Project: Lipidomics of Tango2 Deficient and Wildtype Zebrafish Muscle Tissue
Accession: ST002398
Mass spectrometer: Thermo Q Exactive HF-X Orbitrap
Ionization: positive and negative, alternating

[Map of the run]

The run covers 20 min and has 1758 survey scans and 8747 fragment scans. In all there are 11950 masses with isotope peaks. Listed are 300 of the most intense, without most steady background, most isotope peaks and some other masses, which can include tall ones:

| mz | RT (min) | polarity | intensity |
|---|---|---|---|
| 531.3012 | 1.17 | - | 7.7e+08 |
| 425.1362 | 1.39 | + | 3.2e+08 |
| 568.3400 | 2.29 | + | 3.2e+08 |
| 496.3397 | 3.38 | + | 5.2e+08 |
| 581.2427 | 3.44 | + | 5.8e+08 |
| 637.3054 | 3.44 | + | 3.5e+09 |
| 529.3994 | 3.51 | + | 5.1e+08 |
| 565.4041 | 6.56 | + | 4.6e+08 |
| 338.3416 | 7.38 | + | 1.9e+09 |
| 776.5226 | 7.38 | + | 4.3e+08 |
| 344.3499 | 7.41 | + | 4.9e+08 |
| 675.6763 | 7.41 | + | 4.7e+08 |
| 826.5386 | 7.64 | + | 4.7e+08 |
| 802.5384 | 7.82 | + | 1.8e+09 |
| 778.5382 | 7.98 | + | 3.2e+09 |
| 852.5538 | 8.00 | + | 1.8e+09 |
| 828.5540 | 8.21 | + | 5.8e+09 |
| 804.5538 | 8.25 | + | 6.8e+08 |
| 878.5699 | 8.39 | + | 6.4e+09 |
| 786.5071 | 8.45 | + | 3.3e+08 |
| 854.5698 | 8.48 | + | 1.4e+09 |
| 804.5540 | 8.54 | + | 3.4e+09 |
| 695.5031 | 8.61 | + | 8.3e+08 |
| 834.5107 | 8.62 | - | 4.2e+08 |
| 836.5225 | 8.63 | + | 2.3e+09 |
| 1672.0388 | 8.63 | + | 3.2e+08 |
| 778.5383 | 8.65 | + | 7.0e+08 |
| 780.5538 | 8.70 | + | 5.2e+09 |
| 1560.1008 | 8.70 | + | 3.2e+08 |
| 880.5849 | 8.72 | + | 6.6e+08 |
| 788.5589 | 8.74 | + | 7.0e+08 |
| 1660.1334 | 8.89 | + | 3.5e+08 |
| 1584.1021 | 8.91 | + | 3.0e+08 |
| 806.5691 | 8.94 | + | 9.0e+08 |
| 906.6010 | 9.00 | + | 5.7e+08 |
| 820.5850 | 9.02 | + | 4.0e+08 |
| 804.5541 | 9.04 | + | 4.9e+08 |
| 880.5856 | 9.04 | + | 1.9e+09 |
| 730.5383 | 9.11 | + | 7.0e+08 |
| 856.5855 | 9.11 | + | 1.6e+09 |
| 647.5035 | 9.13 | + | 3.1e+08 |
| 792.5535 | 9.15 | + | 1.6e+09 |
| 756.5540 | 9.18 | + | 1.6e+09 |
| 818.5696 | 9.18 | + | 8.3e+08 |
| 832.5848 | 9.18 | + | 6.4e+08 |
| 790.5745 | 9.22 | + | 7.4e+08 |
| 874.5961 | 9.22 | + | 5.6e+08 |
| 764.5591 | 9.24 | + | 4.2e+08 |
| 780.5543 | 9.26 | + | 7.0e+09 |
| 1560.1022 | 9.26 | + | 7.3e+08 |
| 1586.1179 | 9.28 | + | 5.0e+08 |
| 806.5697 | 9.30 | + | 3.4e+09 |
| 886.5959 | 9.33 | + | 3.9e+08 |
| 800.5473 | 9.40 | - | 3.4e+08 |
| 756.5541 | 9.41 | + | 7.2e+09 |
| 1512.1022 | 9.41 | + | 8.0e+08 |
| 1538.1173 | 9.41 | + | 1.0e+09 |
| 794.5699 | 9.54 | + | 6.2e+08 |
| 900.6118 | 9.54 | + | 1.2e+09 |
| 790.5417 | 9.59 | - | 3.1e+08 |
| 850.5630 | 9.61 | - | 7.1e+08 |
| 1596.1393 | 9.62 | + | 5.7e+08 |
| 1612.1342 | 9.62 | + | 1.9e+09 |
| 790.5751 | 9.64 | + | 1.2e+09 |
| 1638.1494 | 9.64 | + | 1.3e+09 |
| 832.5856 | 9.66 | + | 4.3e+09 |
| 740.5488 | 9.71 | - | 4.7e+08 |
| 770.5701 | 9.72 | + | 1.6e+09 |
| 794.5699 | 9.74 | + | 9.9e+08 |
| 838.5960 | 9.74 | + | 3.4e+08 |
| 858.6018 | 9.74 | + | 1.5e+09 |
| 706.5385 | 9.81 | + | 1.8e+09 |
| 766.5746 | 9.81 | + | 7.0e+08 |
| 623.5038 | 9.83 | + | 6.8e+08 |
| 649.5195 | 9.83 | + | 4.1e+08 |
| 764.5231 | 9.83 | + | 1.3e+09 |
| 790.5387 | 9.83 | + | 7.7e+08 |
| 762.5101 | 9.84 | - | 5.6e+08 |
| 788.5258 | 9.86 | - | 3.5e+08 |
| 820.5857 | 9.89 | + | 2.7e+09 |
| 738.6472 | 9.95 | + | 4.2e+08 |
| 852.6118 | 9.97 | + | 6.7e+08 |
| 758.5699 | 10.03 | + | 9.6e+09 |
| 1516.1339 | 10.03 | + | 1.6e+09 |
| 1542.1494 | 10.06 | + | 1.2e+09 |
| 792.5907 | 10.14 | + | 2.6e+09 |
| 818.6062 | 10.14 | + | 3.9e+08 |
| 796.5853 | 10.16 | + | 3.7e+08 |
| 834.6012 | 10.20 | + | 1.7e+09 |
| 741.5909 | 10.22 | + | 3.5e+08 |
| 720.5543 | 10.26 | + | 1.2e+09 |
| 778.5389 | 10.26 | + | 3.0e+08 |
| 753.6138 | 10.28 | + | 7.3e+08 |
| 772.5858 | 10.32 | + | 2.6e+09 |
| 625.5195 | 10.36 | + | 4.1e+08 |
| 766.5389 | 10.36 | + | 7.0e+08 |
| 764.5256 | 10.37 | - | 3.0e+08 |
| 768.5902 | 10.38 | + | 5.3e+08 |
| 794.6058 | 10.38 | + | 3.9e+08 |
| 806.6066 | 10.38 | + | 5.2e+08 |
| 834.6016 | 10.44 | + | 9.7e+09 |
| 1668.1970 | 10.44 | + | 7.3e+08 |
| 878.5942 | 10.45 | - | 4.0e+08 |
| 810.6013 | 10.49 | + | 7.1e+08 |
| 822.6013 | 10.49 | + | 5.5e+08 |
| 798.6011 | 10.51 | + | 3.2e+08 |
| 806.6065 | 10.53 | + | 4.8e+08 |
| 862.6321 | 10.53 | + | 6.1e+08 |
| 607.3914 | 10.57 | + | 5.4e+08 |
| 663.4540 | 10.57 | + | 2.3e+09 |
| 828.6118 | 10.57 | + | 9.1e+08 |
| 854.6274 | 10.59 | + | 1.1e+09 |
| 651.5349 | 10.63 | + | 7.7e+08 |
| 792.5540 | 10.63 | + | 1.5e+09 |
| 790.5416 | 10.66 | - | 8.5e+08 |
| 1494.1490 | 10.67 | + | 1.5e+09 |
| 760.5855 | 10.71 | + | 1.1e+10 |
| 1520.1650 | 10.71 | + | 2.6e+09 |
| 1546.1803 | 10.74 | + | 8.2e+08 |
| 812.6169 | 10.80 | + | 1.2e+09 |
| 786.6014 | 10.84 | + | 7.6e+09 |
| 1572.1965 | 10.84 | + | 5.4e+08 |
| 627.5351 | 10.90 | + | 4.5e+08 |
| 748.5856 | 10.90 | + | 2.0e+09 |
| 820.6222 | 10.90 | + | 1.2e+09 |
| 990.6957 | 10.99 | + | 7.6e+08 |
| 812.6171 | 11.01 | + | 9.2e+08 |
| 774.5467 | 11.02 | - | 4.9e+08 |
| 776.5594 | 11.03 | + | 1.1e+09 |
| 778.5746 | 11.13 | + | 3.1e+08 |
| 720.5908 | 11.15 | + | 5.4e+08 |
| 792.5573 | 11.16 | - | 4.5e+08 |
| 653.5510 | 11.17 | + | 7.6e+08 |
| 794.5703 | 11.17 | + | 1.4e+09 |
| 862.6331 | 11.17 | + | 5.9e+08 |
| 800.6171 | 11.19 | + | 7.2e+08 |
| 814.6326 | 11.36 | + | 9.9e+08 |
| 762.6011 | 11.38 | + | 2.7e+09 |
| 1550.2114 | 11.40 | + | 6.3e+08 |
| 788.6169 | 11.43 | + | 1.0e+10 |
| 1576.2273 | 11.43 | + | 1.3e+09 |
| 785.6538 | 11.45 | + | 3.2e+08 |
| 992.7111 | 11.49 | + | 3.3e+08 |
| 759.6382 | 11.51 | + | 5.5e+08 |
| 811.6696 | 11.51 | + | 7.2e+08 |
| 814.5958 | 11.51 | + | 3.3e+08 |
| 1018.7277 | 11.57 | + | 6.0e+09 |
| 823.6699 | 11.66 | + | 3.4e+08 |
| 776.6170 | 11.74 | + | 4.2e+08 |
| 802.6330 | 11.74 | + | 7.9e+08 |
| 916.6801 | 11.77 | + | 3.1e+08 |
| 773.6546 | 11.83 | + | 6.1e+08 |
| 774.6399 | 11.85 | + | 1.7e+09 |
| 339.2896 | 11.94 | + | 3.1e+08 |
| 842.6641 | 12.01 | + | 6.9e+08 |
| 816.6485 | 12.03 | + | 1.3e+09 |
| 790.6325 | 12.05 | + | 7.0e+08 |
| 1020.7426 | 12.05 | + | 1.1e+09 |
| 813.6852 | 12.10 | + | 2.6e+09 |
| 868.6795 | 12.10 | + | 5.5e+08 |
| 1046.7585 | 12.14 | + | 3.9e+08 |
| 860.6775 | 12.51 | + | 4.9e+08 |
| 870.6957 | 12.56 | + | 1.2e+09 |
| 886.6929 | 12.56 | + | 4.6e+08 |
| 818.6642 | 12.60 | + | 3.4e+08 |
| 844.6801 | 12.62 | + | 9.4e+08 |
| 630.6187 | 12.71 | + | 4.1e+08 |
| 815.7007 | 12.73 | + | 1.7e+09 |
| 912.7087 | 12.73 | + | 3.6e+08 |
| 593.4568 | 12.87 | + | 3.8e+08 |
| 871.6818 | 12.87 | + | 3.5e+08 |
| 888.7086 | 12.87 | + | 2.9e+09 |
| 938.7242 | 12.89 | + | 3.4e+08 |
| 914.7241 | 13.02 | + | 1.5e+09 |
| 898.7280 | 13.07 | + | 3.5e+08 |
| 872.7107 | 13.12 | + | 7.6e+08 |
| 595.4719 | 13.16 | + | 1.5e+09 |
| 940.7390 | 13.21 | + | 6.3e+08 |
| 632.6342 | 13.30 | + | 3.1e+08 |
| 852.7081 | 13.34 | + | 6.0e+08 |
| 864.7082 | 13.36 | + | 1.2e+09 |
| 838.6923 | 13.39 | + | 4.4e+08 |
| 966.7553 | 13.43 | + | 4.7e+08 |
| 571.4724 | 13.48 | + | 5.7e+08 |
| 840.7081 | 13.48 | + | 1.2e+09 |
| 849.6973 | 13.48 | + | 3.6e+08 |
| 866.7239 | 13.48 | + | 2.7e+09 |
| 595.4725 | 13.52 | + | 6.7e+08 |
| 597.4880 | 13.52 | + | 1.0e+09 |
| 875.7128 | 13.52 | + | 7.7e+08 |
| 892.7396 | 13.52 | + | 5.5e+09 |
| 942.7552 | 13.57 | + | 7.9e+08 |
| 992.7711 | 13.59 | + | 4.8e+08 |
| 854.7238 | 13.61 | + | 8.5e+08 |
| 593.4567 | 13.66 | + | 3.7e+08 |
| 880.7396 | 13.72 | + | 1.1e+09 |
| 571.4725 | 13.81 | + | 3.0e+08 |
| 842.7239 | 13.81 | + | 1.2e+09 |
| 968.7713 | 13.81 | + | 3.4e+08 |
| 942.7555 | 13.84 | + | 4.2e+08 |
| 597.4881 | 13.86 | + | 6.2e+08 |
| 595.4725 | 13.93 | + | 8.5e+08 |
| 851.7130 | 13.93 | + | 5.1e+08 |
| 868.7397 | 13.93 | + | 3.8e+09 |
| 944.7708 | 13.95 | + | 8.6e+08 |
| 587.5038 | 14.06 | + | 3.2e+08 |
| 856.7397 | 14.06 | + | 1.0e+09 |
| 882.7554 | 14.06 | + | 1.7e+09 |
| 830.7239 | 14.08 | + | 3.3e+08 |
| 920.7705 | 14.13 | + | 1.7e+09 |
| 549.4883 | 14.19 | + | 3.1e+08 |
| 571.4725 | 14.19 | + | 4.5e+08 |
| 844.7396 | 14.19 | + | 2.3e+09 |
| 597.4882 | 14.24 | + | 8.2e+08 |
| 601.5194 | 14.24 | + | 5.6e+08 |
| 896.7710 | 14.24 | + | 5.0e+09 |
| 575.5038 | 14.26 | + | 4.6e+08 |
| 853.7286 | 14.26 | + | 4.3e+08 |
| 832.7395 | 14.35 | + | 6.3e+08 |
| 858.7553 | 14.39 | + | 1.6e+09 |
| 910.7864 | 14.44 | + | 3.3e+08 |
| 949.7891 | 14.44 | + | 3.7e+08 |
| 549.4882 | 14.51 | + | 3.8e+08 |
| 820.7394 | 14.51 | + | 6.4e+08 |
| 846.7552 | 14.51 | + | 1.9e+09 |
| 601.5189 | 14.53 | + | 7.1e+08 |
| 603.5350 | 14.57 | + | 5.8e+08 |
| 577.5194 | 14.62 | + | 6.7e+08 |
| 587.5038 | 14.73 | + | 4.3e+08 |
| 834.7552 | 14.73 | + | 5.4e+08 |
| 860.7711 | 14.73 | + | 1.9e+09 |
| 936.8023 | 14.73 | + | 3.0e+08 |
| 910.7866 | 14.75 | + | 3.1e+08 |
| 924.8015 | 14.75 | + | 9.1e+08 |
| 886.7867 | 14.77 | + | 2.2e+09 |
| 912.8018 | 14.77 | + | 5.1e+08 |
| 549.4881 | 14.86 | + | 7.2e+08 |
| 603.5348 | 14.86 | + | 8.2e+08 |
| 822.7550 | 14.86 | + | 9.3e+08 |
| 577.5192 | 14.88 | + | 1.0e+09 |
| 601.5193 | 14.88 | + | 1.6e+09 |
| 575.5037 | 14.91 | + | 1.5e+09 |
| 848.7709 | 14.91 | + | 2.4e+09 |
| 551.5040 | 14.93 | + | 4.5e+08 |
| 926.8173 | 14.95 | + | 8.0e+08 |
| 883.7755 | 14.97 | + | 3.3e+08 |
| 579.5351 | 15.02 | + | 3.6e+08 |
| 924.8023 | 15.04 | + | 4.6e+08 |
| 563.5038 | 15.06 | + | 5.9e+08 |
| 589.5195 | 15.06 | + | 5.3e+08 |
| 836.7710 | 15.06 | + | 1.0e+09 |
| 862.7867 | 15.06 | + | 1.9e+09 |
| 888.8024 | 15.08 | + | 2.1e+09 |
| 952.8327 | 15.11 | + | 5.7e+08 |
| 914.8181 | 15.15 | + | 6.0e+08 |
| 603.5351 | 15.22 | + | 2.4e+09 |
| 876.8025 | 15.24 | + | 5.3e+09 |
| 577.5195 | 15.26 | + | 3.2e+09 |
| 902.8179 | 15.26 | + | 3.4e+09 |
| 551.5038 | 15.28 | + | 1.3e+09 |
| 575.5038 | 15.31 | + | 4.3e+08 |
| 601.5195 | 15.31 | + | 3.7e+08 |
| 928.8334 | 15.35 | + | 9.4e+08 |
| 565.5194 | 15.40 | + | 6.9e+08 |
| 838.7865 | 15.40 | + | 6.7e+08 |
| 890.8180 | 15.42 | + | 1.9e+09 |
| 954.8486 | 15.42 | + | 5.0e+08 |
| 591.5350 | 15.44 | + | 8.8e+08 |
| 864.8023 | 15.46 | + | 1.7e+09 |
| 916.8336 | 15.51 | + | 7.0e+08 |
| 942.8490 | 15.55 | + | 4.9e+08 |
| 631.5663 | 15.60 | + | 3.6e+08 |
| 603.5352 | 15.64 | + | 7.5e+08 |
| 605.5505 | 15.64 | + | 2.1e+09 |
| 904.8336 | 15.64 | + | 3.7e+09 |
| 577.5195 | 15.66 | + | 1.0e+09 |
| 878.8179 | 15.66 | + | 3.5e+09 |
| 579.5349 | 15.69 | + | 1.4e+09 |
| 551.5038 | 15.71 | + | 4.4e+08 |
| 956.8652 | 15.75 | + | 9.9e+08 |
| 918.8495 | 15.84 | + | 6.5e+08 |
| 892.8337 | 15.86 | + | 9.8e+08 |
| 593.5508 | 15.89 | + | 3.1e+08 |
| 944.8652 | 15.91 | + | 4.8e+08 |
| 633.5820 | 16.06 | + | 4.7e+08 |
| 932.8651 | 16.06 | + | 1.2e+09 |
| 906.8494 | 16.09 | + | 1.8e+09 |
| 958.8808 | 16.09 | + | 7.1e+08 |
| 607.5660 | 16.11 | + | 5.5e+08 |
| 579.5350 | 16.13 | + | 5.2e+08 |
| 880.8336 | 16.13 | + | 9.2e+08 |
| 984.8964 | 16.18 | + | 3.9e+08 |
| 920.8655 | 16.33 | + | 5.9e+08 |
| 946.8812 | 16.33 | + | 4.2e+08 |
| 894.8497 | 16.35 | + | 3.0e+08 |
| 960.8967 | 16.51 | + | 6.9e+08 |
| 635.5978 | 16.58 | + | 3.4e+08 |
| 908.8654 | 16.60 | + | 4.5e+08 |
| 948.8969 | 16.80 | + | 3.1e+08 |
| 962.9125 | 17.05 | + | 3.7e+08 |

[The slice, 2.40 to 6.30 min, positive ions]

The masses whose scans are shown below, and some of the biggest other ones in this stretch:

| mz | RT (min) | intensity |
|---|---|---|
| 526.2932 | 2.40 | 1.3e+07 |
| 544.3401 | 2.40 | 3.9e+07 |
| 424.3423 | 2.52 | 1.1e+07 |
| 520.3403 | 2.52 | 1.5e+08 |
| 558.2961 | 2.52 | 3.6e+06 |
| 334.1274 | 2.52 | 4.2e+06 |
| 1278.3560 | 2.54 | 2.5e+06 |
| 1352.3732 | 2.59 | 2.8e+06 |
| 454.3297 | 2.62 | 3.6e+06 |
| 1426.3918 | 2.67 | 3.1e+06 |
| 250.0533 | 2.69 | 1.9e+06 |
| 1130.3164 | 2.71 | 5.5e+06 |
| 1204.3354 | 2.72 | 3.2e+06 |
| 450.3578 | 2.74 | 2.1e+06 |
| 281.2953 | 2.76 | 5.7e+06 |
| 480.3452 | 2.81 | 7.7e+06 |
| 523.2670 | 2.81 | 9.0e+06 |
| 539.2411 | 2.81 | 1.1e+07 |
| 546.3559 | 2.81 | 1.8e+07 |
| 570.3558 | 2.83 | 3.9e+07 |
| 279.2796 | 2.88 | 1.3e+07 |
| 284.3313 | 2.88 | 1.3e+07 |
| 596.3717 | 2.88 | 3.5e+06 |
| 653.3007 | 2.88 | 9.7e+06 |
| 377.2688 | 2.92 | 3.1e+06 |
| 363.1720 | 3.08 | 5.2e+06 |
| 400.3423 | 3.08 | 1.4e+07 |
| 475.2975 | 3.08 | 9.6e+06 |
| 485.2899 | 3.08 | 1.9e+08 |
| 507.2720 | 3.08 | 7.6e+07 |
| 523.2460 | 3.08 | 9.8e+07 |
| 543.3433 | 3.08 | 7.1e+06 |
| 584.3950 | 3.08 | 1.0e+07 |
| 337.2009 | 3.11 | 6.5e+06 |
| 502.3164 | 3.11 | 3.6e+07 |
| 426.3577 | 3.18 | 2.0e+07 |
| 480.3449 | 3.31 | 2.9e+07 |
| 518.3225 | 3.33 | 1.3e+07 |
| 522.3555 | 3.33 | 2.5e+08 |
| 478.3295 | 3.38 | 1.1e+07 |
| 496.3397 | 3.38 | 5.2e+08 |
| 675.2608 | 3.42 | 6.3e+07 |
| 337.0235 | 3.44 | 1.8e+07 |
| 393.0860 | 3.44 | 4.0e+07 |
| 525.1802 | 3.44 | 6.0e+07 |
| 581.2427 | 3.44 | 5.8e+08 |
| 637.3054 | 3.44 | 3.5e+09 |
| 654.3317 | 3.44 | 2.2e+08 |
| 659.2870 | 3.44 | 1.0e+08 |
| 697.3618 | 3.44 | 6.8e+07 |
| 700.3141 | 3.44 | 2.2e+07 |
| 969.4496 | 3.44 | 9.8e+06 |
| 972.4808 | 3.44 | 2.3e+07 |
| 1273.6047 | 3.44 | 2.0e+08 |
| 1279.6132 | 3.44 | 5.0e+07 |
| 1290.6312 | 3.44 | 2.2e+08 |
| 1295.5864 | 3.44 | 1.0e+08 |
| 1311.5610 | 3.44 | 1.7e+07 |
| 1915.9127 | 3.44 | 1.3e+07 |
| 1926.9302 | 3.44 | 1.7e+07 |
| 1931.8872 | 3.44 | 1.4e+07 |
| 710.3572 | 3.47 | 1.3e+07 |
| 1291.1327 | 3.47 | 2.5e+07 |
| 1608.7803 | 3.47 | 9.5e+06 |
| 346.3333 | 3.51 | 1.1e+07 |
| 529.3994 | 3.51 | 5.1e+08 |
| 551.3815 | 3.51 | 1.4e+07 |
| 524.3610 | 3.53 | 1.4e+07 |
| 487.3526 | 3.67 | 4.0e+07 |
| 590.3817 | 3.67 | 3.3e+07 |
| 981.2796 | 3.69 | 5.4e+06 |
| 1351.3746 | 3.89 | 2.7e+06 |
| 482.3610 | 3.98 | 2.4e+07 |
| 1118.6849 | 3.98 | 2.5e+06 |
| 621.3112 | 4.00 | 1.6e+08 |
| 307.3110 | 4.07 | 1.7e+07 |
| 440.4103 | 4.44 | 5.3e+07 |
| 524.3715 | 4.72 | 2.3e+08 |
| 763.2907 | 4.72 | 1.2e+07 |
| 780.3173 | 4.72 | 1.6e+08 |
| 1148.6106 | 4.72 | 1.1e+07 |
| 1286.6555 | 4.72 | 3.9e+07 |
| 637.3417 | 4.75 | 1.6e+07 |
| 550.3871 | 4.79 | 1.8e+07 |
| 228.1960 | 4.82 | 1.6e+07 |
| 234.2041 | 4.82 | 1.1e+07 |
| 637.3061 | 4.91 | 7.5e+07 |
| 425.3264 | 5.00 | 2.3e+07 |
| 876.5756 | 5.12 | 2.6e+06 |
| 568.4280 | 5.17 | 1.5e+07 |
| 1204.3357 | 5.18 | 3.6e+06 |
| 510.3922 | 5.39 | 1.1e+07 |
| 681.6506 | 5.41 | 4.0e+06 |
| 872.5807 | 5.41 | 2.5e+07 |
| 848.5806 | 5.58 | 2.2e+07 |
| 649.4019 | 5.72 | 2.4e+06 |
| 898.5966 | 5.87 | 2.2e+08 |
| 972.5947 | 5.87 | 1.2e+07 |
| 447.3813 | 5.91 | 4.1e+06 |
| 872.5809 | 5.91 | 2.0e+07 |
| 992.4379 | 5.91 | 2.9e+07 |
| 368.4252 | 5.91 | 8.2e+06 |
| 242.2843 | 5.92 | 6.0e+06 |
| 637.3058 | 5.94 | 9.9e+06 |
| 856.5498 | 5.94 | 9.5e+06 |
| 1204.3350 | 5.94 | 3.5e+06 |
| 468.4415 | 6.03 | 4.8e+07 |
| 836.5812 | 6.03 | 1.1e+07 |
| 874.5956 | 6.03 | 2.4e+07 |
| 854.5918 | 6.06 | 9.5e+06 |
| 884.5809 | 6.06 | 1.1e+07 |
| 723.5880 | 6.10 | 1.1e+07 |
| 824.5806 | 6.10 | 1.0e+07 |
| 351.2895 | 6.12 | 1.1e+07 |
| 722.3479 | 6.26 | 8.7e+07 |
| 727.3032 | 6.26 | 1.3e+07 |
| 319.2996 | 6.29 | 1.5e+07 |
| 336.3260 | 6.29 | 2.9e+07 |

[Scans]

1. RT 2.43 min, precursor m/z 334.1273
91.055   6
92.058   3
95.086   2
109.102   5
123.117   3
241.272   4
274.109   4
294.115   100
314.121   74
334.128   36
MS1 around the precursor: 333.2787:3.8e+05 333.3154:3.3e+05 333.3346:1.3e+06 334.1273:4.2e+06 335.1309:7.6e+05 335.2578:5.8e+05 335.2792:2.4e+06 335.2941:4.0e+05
Mass differences fit HF to 314.121. Low-mass fragments fit 109.102 C8H13+, 91.055 C7H7+.

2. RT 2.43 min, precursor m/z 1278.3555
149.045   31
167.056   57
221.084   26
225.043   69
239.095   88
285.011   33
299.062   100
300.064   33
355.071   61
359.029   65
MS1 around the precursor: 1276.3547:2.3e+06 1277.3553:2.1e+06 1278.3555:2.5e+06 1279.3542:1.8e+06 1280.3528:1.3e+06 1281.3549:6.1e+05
Low-mass fragments fit 149.045 C5H9O5+.

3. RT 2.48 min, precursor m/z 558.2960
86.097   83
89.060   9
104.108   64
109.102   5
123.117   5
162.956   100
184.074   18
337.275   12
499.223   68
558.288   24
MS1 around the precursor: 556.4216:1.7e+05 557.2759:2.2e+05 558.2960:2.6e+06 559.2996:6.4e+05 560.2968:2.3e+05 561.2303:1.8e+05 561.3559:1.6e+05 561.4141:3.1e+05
Likely the lipid LPC 18:2 (C26H50NO7P, [M+K]+).
Peak formulas, by exact mass:
- 86.097: C5H12N+
- 104.108: C5H14NO+
- 109.102: C8H13+
- 123.117: C9H15+
- 162.956: C2H5KO4P+
- 337.275: C21H37O3+
- 499.223: C23H41KO7P+ (C3H9N lost)

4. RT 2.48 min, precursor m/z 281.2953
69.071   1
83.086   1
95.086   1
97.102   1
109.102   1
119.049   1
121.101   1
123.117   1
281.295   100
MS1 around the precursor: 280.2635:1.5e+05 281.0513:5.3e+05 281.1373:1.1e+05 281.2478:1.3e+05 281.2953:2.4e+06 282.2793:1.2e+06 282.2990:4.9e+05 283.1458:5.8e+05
Tentative composition C18H37N2+.
Peak formulas, by exact mass:
- 69.071: C5H9+
- 83.086: C6H11+
- 95.086: C7H11+
- 97.102: C7H13+
- 109.102: C8H13+
- 121.101: C9H13+
- 123.117: C9H15+
- 281.295: precursor

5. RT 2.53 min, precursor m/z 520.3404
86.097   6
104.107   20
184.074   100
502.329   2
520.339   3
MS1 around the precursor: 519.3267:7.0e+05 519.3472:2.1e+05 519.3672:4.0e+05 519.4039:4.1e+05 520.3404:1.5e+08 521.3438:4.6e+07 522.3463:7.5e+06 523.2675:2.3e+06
Appears at about the same time as scan 3, and together they fit one molecule, C26H50NO7P, as [M+K]+ there and [M+H]+ here. [M+H]+ of LPC 18:2, C26H50NO7P (rule-based lipid annotation).
Peak formulas, by exact mass:
- 86.097: C5H12N+
- 104.107: C5H14NO+
- 184.074: C5H15NO4P+
- 520.339: precursor

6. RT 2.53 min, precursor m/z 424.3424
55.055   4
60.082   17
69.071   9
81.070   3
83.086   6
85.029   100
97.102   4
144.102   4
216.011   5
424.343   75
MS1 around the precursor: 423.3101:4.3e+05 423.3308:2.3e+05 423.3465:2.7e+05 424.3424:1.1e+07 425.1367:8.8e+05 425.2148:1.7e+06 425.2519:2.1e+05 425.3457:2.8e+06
Ion formula C25H46NO4+; adduct and structure open. Class: Fatty Acyls.
Peak formulas, by exact mass:
- 60.082: C3H10N+
- 69.071: C5H9+
- 83.086: C6H11+
- 85.029: C4H5O2+
- 97.102: C7H13+
- 144.102: C7H14NO2+
- 424.343: precursor

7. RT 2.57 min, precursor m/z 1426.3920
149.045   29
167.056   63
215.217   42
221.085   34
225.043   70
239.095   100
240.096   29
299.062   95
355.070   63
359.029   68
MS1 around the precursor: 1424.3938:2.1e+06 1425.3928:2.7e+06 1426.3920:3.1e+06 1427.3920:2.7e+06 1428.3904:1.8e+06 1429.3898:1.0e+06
Low-mass fragments fit 149.045 C5H9O5+.

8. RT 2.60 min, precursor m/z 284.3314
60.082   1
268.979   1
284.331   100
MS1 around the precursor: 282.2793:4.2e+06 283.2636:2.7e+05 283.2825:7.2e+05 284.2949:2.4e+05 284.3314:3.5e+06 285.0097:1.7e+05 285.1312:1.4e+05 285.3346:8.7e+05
[M]+ of C19H42N; probably cetrimonium, CCCCCCCCCCCCCCCC[N+](C)(C)C or a near isomer.
Peak formulas, by exact mass:
- 60.082: C3H10N+
- 284.331: precursor

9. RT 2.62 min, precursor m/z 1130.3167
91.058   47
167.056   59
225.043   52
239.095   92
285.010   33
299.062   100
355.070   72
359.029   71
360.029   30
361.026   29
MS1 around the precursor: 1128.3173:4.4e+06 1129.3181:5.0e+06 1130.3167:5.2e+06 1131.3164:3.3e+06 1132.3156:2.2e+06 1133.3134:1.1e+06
Likely siloxane background ion.

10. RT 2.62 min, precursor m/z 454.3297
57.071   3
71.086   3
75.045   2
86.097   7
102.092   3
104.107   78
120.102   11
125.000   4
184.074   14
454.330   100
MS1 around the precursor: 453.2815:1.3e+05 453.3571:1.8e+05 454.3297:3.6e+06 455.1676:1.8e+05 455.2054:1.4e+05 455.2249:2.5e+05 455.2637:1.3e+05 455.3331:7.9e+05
Likely the lipid LPC O-14:0 (C22H48NO6P, [M+H]+).
Peak formulas, by exact mass:
- 86.097: C5H12N+
- 102.092: C5H12NO+
- 104.107: C5H14NO+
- 120.102: C5H14NO2+
- 125.000: C2H6O4P+
- 184.074: C5H15NO4P+
- 454.330: precursor

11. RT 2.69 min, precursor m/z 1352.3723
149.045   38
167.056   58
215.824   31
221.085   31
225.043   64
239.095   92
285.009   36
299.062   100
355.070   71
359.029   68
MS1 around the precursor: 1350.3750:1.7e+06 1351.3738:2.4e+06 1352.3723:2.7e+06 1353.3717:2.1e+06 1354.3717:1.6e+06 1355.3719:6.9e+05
Low-mass fragments fit 149.045 C5H9O5+.

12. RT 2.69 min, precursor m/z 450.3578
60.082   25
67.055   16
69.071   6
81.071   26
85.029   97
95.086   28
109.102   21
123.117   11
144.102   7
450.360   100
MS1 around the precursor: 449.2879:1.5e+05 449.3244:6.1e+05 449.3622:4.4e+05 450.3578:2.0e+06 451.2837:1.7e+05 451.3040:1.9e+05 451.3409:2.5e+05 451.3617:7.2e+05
Ion formula C27H48NO4+; adduct and structure open. Class: Fatty Acyls.
Peak formulas, by exact mass:
- 60.082: C3H10N+
- 67.055: C5H7+
- 69.071: C5H9+
- 81.071: C6H9+
- 85.029: C4H5O2+
- 95.086: C7H11+
- 109.102: C8H13+
- 123.117: C9H15+
- 144.102: C7H14NO2+
- 450.360: precursor

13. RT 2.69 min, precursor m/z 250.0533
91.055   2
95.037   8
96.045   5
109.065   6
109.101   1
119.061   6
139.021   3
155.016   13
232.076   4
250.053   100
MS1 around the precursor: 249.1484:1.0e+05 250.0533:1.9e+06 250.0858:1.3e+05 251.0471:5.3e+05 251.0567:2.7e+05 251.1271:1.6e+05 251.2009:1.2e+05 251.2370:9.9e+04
Low-mass fragments fit 109.065 C7H9O+, 96.045 C5H6NO+, 91.055 C7H7+. Often a marker: 91.055 (benzyl or tropylium); isomers are possible.

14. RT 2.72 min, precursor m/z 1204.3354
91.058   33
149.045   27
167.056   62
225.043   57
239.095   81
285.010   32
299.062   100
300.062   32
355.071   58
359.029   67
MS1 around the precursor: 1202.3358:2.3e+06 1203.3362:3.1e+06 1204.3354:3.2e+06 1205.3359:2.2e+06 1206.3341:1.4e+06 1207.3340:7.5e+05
Low-mass fragments fit 149.045 C5H9O5+.

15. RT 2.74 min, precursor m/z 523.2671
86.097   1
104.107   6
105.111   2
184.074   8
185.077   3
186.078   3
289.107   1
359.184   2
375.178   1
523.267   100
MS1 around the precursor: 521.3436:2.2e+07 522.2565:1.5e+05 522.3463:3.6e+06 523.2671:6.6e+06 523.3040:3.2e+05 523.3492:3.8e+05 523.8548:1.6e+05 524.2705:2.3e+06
Low-mass fragments fit 104.107 C5H14NO+, 86.097 C5H12N+. Often a marker: 104.107 (choline); isomers are possible.

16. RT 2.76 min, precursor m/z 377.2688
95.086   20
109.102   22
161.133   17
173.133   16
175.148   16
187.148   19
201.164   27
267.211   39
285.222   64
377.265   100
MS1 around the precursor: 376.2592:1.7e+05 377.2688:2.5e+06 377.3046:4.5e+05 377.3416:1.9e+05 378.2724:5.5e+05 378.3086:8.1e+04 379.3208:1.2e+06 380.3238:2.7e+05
Low-mass fragments fit 173.133 C13H17+, 161.133 C12H17+, 109.102 C8H13+, 95.086 C7H11+.

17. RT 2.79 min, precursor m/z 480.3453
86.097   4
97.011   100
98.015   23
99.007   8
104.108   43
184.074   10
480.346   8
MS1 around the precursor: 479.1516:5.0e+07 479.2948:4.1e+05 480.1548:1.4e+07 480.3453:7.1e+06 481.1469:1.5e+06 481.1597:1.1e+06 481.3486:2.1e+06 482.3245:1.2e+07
Tentative composition C24H51NO6P+. Some main peaks are unassigned, so the spectrum may be mixed. The spectrum may be mixed.

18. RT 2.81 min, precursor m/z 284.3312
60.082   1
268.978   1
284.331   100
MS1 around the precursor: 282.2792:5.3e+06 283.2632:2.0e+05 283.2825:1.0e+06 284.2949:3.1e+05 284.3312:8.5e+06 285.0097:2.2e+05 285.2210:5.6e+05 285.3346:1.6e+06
[M]+ of C19H42N; probably cetrimonium, CCCCCCCCCCCCCCCC[N+](C)(C)C or a near isomer. Class: Organonitrogen compounds.
Peak formulas, by exact mass:
- 60.082: C3H10N+
- 284.331: precursor

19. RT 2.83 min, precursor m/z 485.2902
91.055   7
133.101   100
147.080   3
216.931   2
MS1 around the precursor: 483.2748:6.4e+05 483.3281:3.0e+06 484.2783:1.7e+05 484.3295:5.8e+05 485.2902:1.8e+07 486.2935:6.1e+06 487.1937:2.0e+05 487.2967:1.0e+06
C29H40O6, [M+H]+: CCCc1ccc(C2OC(C(O)CO)C3OC(c4ccc(CCC)cc4)OC(CCC)C3O2)cc1 or an isomer (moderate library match).
Peak formulas, by exact mass:
- 91.055: C7H7+
- 133.101: C10H13+
- 147.080: C10H11O+

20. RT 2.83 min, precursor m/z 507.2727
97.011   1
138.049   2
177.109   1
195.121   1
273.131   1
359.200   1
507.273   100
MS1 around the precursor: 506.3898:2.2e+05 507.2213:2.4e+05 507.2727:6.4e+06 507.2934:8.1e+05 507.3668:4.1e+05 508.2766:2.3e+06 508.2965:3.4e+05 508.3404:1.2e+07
Comes out with scan 19, and together they fit one molecule, C29H40O6, as [M+H]+ there and [M+Na]+ here. So this ion is probably C29H40NaO6+.

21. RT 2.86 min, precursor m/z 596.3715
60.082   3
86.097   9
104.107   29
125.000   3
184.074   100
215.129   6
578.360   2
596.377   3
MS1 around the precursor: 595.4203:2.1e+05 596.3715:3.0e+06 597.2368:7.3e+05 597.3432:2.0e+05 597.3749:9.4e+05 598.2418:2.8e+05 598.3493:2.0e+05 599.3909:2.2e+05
lysophosphatidylcholine; LPC 24:6; C32H54NO7P; [M+H]+. Double-bond position and branching are not determined.
Peak formulas, by exact mass:
- 86.097: C5H12N+
- 104.107: C5H14NO+
- 184.074: C5H15NO4P+
- 215.129: C11H19O4+
- 596.377: precursor

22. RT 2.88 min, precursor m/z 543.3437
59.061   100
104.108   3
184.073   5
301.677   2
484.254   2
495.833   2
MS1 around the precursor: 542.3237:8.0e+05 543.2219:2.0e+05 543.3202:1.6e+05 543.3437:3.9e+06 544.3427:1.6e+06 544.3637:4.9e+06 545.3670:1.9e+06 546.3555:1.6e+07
Low-mass fragments fit 59.061 C2H7N2+. Ranked ion formulas (unconfirmed): C31H47N2O6+ 0.75.

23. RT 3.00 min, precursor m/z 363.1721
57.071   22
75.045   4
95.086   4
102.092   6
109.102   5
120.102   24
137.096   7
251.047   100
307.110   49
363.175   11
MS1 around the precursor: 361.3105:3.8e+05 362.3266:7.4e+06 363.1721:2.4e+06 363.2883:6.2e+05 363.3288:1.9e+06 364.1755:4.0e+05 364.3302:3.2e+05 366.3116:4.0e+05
Ion formula C20H28O4P+; adduct and structure open. May be an in-source fragment.
Peak formulas, by exact mass:
- 57.071: C4H9+
- 95.086: C7H11+
- 109.102: C8H13+
- 137.096: C9H13O+
- 251.047: C12H12O4P+
- 363.175: precursor

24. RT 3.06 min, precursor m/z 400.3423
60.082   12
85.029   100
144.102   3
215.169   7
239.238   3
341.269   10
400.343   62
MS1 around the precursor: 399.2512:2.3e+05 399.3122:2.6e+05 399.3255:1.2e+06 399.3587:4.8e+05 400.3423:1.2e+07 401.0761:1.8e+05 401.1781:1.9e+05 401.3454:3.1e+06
Ion formula C23H46NO4+; adduct and structure open. Class: Fatty Acyls.
Peak formulas, by exact mass:
- 60.082: C3H10N+
- 85.029: C4H5O2+
- 341.269: C20H37O4+ (C3H9N lost)
- 400.343: precursor

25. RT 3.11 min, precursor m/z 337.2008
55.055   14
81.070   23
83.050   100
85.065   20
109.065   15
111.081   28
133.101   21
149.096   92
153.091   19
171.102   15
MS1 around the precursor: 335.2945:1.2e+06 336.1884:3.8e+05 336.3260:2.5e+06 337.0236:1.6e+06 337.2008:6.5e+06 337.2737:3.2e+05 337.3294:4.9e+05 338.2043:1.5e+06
Ion formula C19H29O5+; adduct and structure open. May be an in-source fragment.
Peak formulas, by exact mass:
- 55.055: C4H7+
- 81.070: C6H9+
- 83.050: C5H7O+
- 85.065: C5H9O+
- 109.065: C7H9O+
- 111.081: C7H11O+
- 133.101: C10H13+
- 149.096: C10H13O+
- 153.091: C9H13O2+
- 171.102: C9H15O3+

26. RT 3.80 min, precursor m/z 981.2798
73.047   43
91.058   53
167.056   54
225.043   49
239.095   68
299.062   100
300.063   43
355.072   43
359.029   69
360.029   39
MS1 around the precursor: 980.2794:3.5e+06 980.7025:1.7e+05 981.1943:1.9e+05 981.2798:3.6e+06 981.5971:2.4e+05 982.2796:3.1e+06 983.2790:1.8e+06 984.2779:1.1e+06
Unassigned.

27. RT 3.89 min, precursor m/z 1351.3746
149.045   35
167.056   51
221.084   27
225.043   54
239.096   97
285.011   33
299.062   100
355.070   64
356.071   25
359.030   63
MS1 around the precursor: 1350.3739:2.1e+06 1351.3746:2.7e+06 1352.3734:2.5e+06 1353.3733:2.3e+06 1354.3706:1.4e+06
Low-mass fragments fit 149.045 C5H9O5+.

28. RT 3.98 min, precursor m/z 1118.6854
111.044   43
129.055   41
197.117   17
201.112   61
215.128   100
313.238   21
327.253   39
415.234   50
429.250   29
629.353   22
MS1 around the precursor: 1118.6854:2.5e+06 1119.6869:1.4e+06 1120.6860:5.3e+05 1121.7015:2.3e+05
Low-mass fragments fit 129.055 C6H9O3+, 111.044 C6H7O2+.

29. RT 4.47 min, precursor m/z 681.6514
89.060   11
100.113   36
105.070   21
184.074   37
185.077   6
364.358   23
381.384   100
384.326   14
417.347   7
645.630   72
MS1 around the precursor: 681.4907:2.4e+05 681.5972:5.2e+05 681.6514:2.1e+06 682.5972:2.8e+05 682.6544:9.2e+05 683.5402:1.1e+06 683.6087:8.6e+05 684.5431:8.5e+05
Low-mass fragments fit 105.070 C8H9+, 100.113 C6H14N+, 89.060 C4H9O2+.

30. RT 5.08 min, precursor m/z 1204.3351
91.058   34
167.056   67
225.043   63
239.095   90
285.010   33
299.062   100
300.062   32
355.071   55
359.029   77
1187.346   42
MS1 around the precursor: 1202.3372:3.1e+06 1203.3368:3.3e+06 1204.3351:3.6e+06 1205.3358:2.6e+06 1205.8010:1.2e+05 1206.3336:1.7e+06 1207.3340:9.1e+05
Likely siloxane background ion.

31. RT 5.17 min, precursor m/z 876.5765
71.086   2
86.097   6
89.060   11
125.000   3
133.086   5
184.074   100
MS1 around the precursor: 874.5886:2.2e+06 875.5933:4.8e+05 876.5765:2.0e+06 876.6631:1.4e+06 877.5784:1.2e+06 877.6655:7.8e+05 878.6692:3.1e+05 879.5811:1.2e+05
Low-mass fragments fit 89.060 C4H9O2+, 86.097 C5H12N+.

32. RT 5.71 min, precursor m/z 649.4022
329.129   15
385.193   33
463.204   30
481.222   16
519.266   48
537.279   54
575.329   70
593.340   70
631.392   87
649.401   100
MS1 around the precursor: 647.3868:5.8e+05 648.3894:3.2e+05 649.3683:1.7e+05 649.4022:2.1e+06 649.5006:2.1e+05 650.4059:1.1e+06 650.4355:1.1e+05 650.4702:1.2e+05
Mass differences fit H2O to 631.392, C4H8 to 593.340. Ranked ion formulas (unconfirmed): C42H53N2O4+ 0.45.

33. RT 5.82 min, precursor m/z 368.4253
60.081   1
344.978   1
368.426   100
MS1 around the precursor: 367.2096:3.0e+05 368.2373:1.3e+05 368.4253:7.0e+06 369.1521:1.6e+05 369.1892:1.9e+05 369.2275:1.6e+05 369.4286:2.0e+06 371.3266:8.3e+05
Tentative composition C25H54N+.

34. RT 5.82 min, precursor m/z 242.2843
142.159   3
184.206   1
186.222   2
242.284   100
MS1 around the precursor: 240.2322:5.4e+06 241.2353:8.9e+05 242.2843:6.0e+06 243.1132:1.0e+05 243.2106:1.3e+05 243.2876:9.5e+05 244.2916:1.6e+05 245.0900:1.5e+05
[M]+ of C16H36N; best candidate, uncertain: Tetrabutylammonium, CCCC[N+](CCCC)(CCCC)CCCC.
Peak formulas, by exact mass:
- 142.159: C9H20N+
- 184.206: C12H26N+ (C4H10 lost)
- 186.222: C12H28N+ (C4H8 lost)
- 242.284: precursor
Chance of each structure for C16H36N [M]+:
- Tetrabutylammonium, CCCC[N+](CCCC)(CCCC)CCCC 0.54
- something else 0.46

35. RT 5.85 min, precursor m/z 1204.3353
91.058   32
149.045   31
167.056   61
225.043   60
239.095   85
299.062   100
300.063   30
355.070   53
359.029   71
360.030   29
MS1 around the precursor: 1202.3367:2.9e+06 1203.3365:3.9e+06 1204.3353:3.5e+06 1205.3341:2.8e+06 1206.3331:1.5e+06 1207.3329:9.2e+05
Low-mass fragments fit 149.045 C5H9O5+.

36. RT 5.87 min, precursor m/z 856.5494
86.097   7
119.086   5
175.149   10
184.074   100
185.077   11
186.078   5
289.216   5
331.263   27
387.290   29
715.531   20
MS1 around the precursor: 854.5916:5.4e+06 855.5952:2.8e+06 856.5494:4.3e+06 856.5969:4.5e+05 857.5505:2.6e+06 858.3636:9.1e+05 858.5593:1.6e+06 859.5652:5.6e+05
Mass differences fit C2H8NO4P to 715.531. Low-mass fragments fit 119.086 C9H11+, 86.097 C5H12N+.

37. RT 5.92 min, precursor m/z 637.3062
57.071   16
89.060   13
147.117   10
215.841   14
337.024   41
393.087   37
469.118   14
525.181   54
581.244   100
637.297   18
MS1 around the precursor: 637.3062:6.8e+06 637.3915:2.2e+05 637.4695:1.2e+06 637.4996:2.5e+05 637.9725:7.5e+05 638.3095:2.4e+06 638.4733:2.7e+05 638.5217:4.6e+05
C33H51O8P2+; most likely C33H50O8P2 as [M+H]+. No structure assigned.
Peak formulas, by exact mass:
- 57.071: C4H9+
- 147.117: C11H15+
- 337.024: C11H15O8P2+
- 393.087: C15H23O8P2+
- 525.181: C25H35O8P2+
- 581.244: C29H43O8P2+ (C4H8 lost)
Chance of each structure for C33H50O8P2 [M+H]+:
- CC(C)(C)c1ccc(OP2(=O)OCC3(CO2)COP(=O)(Oc2ccc(C(C)(C)C)cc2C(C)(C)C)OC3)c(C(C)(C)C)c1 0.38
- something else 0.62

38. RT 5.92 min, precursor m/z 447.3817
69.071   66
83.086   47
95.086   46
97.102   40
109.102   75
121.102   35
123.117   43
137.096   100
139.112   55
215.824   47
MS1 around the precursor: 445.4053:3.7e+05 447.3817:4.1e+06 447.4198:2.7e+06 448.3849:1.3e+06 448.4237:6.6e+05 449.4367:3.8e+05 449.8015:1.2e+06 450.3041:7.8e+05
Low-mass fragments fit 139.112 C9H15O+, 137.096 C9H13O+, 123.117 C9H15+, 121.102 C9H13+, 109.102 C8H13+, 97.102 C7H13+, 95.086 C7H11+, 83.086 C6H11+, 69.071 C5H9+. Ranked ion formulas (unconfirmed): C27H52NaO3+ 0.10.

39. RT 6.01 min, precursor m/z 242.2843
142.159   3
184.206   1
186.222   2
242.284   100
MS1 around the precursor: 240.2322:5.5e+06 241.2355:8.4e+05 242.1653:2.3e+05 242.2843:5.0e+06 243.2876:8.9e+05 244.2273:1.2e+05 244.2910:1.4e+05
[M]+ of C16H36N; best candidate, uncertain: Tetrabutylammonium, CCCC[N+](CCCC)(CCCC)CCCC. Class: Organonitrogen compounds.
Peak formulas, by exact mass:
- 142.159: C9H20N+
- 184.206: C12H26N+ (C4H10 lost)
- 186.222: C12H28N+ (C4H8 lost)
- 242.284: precursor
Chance of each structure for C16H36N [M]+:
- Tetrabutylammonium, CCCC[N+](CCCC)(CCCC)CCCC 0.54
- something else 0.46

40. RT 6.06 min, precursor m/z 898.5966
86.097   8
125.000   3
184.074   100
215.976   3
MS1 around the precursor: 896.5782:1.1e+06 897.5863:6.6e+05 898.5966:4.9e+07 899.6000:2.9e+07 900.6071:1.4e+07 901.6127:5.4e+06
Likely the lipid PC 44:10;O (C52H84NO9P, [M+H]+).
Peak formulas, by exact mass:
- 86.097: C5H12N+
- 184.074: C5H15NO4P+

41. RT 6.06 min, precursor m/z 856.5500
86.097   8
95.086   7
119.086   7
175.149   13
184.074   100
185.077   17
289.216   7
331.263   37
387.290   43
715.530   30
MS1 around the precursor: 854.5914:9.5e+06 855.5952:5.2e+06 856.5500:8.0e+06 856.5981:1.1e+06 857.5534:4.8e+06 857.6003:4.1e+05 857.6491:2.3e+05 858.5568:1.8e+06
Low-mass fragments fit 119.086 C9H11+, 95.086 C7H11+, 86.097 C5H12N+.

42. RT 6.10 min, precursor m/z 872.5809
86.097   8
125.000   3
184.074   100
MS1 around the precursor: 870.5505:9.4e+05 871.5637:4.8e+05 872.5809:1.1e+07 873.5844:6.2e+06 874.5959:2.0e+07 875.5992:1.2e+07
Likely the lipid PC 42:9;O (C50H82NO9P, [M+H]+).
Peak formulas, by exact mass:
- 86.097: C5H12N+
- 184.074: C5H15NO4P+

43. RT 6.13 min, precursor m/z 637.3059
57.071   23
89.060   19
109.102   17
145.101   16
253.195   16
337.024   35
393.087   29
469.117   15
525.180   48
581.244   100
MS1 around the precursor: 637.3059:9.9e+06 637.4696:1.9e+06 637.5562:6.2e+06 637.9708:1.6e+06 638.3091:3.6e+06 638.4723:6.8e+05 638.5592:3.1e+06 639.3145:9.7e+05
[M+H]+ of C33H50O8P2; best candidate, uncertain: CC(C)(C)c1ccc(OP2(=O)OCC3(CO2)COP(=O)(Oc2ccc(C(C)(C)C)cc2C(C)(C)C)OC3)c(C(C)(C)C)c1. This scan alone may not settle the call.
Peak formulas, by exact mass:
- 57.071: C4H9+
- 109.102: C8H13+
- 145.101: C11H13+
- 253.195: C19H25+
- 337.024: C11H15O8P2+
- 581.244: C29H43O8P2+ (C4H8 lost)
Chance of each structure for C33H50O8P2 [M+H]+:
- CC(C)(C)c1ccc(OP2(=O)OCC3(CO2)COP(=O)(Oc2ccc(C(C)(C)C)cc2C(C)(C)C)OC3)c(C(C)(C)C)c1 0.60
- something else 0.40

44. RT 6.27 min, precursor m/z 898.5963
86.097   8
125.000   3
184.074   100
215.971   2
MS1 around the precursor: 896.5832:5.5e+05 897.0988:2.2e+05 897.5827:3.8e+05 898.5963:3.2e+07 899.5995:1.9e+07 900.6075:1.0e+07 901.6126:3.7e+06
Likely the lipid PC 44:10;O (C52H84NO9P, [M+H]+).
Peak formulas, by exact mass:
- 86.097: C5H12N+
- 184.074: C5H15NO4P+

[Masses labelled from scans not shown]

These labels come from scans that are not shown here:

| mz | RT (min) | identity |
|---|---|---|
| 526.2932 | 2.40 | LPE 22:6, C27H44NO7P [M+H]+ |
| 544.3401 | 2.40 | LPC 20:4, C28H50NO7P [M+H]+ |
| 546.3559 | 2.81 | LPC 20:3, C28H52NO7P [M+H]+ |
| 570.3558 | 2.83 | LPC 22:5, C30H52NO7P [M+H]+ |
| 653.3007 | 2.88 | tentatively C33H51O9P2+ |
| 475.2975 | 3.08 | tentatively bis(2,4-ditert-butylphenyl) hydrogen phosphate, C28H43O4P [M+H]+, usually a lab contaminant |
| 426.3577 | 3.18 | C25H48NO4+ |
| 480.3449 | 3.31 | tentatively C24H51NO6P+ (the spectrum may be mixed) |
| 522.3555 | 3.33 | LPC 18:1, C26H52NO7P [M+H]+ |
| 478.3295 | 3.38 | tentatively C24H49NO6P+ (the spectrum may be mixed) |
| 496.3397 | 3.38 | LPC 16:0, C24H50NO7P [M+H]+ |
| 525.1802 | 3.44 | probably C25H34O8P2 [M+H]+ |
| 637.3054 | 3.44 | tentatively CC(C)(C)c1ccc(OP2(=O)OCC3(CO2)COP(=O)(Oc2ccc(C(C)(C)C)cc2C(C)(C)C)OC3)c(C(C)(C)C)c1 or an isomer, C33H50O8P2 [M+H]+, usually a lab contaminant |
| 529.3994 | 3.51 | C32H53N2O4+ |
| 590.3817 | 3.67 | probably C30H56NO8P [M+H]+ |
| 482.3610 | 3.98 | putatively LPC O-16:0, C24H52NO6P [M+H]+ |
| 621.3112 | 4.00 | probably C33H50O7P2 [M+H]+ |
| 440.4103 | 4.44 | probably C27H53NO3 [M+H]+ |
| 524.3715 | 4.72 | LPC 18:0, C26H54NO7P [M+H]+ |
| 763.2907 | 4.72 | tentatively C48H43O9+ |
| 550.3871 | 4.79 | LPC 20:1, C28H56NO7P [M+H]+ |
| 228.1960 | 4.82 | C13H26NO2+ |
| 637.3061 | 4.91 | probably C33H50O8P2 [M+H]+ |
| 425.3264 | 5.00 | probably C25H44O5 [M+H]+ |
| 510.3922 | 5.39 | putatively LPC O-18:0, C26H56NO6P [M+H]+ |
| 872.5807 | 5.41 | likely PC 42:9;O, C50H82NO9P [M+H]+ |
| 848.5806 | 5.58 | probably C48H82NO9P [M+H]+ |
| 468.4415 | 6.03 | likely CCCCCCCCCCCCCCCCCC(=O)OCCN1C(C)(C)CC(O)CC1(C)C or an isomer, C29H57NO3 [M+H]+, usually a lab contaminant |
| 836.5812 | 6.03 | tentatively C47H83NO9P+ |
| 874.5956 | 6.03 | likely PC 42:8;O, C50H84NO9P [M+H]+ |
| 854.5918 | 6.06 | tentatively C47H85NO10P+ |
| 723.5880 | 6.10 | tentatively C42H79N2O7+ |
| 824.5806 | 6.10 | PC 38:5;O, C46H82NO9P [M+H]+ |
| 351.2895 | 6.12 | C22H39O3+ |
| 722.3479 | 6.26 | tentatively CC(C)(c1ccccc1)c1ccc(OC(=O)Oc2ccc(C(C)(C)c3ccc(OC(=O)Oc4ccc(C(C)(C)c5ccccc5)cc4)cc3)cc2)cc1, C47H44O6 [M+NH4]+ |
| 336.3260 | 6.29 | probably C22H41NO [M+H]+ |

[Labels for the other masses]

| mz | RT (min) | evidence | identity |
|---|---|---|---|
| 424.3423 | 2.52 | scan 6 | C25H46NO4+ |
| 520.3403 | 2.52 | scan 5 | LPC 18:2, C26H50NO7P [M+H]+ |
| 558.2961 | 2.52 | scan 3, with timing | probably [M+K]+ of the molecule that gives 520.3403 (LPC 18:2) |
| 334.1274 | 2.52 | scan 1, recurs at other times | unknown (perhaps background, or a peak's tail) |
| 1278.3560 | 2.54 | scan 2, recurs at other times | unknown (perhaps background, or a peak's tail) |
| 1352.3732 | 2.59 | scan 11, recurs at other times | unknown (perhaps background, or a peak's tail) |
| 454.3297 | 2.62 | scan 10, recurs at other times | likely LPC O-14:0, C22H48NO6P [M+H]+ (perhaps background, or a peak's tail) |
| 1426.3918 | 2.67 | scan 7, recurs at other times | unknown (perhaps background, or a peak's tail) |
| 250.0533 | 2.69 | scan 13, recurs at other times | unknown (perhaps background, or a peak's tail) |
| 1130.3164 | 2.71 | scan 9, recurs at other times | probably a siloxane background ion (perhaps background, or a peak's tail) |
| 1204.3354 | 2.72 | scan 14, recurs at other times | unknown (perhaps background, or a peak's tail) |
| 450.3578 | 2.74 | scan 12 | C27H48NO4+ |
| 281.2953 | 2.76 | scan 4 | tentatively C18H37N2+ |
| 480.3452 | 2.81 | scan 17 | tentatively C24H51NO6P+ (the spectrum may be mixed) |
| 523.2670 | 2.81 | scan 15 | unknown |
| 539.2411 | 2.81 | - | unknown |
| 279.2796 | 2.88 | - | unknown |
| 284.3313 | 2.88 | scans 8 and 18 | likely cetrimonium or an isomer, C19H42N [M]+, usually a lab contaminant |
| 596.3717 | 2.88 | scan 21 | LPC 24:6, C32H54NO7P [M+H]+ |
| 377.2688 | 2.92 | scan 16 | unknown |
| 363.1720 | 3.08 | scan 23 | C20H28O4P+ |
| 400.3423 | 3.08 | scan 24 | C23H46NO4+ |
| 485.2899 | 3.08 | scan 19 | tentatively CCCc1ccc(C2OC(C(O)CO)C3OC(c4ccc(CCC)cc4)OC(CCC)C3O2)cc1 or an isomer, C29H40O6 [M+H]+ |
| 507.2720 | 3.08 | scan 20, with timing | probably [M+Na]+ of the molecule that gives 485.2899 (C29H40O6) |
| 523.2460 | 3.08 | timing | probably [M+K]+ of the molecule that gives 485.2899 (C29H40O6) |
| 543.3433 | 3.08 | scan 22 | unknown |
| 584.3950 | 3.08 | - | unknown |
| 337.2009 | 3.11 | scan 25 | C19H29O5+ |
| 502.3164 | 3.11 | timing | probably [M+NH4]+ of the molecule that gives 485.2899 (C29H40O6) |
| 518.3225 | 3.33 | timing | probably [M+Na]+ of the molecule that gives 496.3397 (LPC 16:0) |
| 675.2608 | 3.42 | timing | probably [M+K]+ of the molecule that gives 637.3054 (C33H50O8P2), usually a lab contaminant |
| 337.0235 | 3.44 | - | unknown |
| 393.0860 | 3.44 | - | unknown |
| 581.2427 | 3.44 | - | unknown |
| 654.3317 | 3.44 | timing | probably [M+NH4]+ of the molecule that gives 637.3054 (C33H50O8P2), usually a lab contaminant |
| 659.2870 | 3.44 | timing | probably [M+Na]+ of the molecule that gives 637.3054 (C33H50O8P2), usually a lab contaminant |
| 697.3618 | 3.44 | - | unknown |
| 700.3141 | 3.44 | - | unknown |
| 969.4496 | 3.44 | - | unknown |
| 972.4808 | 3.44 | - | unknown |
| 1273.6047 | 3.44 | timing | probably [2M+H]+ of the molecule that gives 637.3054 (C33H50O8P2), usually a lab contaminant |
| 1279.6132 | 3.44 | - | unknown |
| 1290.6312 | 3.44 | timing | probably [2M+NH4]+ of the molecule that gives 637.3054 (C33H50O8P2), usually a lab contaminant |
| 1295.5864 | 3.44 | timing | probably [2M+Na]+ of the molecule that gives 637.3054 (C33H50O8P2), usually a lab contaminant |
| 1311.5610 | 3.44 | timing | probably [2M+K]+ of the molecule that gives 637.3054 (C33H50O8P2), usually a lab contaminant |
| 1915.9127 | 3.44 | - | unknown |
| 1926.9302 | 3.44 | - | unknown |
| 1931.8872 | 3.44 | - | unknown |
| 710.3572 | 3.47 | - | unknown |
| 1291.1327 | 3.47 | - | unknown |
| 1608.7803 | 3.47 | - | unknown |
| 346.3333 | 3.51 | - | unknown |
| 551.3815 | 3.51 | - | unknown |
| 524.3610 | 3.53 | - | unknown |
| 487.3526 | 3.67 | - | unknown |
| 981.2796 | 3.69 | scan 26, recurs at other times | unknown (perhaps background, or a peak's tail) |
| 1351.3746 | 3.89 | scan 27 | unknown |
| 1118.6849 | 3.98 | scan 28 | unknown |
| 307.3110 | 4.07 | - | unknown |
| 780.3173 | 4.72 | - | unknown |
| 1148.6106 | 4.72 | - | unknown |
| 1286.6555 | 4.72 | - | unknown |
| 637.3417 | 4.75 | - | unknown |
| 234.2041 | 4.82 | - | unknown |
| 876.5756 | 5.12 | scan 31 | unknown |
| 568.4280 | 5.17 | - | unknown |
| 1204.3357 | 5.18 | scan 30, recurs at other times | probably a siloxane background ion (perhaps background, or a peak's tail) |
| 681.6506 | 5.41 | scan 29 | unknown |
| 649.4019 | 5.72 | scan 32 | unknown |
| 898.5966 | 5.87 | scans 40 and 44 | likely PC 44:10;O, C52H84NO9P [M+H]+ |
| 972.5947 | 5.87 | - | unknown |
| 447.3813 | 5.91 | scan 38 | unknown |
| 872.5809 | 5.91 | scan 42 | likely PC 42:9;O, C50H82NO9P [M+H]+ |
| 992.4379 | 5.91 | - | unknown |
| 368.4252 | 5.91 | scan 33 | tentatively C25H54N+ |
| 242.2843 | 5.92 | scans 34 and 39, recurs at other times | tentatively Tetrabutylammonium, C16H36N [M]+, usually a lab contaminant (perhaps background, or a peak's tail) |
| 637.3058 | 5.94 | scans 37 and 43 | tentatively CC(C)(C)c1ccc(OP2(=O)OCC3(CO2)COP(=O)(Oc2ccc(C(C)(C)C)cc2C(C)(C)C)OC3)c(C(C)(C)C)c1, C33H50O8P2 [M+H]+, usually a lab contaminant |
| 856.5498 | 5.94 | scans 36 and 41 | unknown |
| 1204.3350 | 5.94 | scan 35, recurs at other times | unknown (perhaps background, or a peak's tail) |
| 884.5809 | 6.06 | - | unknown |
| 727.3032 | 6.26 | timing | probably [M+Na]+ of the molecule that gives 722.3479 (C47H44O6) |
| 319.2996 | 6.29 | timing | probably [M+H-NH3]+ of the molecule that gives 336.3260 (C22H41NO) |

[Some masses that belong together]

- At 2.52 min, 2 masses probably come from one molecule, LPC 18:2 (C26H50NO7P): 520.3403 [M+H]+ and 558.2961 [M+K]+.
- At 3.08 min, 4 masses probably come from one molecule, tentatively CCCc1ccc(C2OC(C(O)CO)C3OC(c4ccc(CCC)cc4)OC(CCC)C3O2)cc1 or an isomer (C29H40O6): 485.2899 [M+H]+, 507.2720 [M+Na]+, 502.3164 [M+NH4]+ and 523.2460 [M+K]+.
- At 3.38 min, 2 masses probably come from one molecule, LPC 16:0 (C24H50NO7P): 496.3397 [M+H]+ and 518.3225 [M+Na]+.
- At 3.44 min, 8 masses probably come from one molecule, tentatively CC(C)(C)c1ccc(OP2(=O)OCC3(CO2)COP(=O)(Oc2ccc(C(C)(C)C)cc2C(C)(C)C)OC3)c(C(C)(C)C)c1 or an isomer (C33H50O8P2), usually a lab contaminant: 637.3054 [M+H]+, 659.2870 [M+Na]+, 654.3317 [M+NH4]+, 675.2608 [M+K]+, 1273.6047 [2M+H]+, 1295.5864 [2M+Na]+, 1290.6312 [2M+NH4]+ and 1311.5610 [2M+K]+.
- At 6.26 min, 2 masses probably come from one molecule, tentatively CC(C)(c1ccccc1)c1ccc(OC(=O)Oc2ccc(C(C)(C)c3ccc(OC(=O)Oc4ccc(C(C)(C)c5ccccc5)cc4)cc3)cc2)cc1 (C47H44O6): 722.3479 [M+NH4]+ and 727.3032 [M+Na]+.
- At 6.29 min, 2 masses probably come from one molecule, C22H41NO: 336.3260 [M+H]+ and 319.2996 [M+H-NH3]+.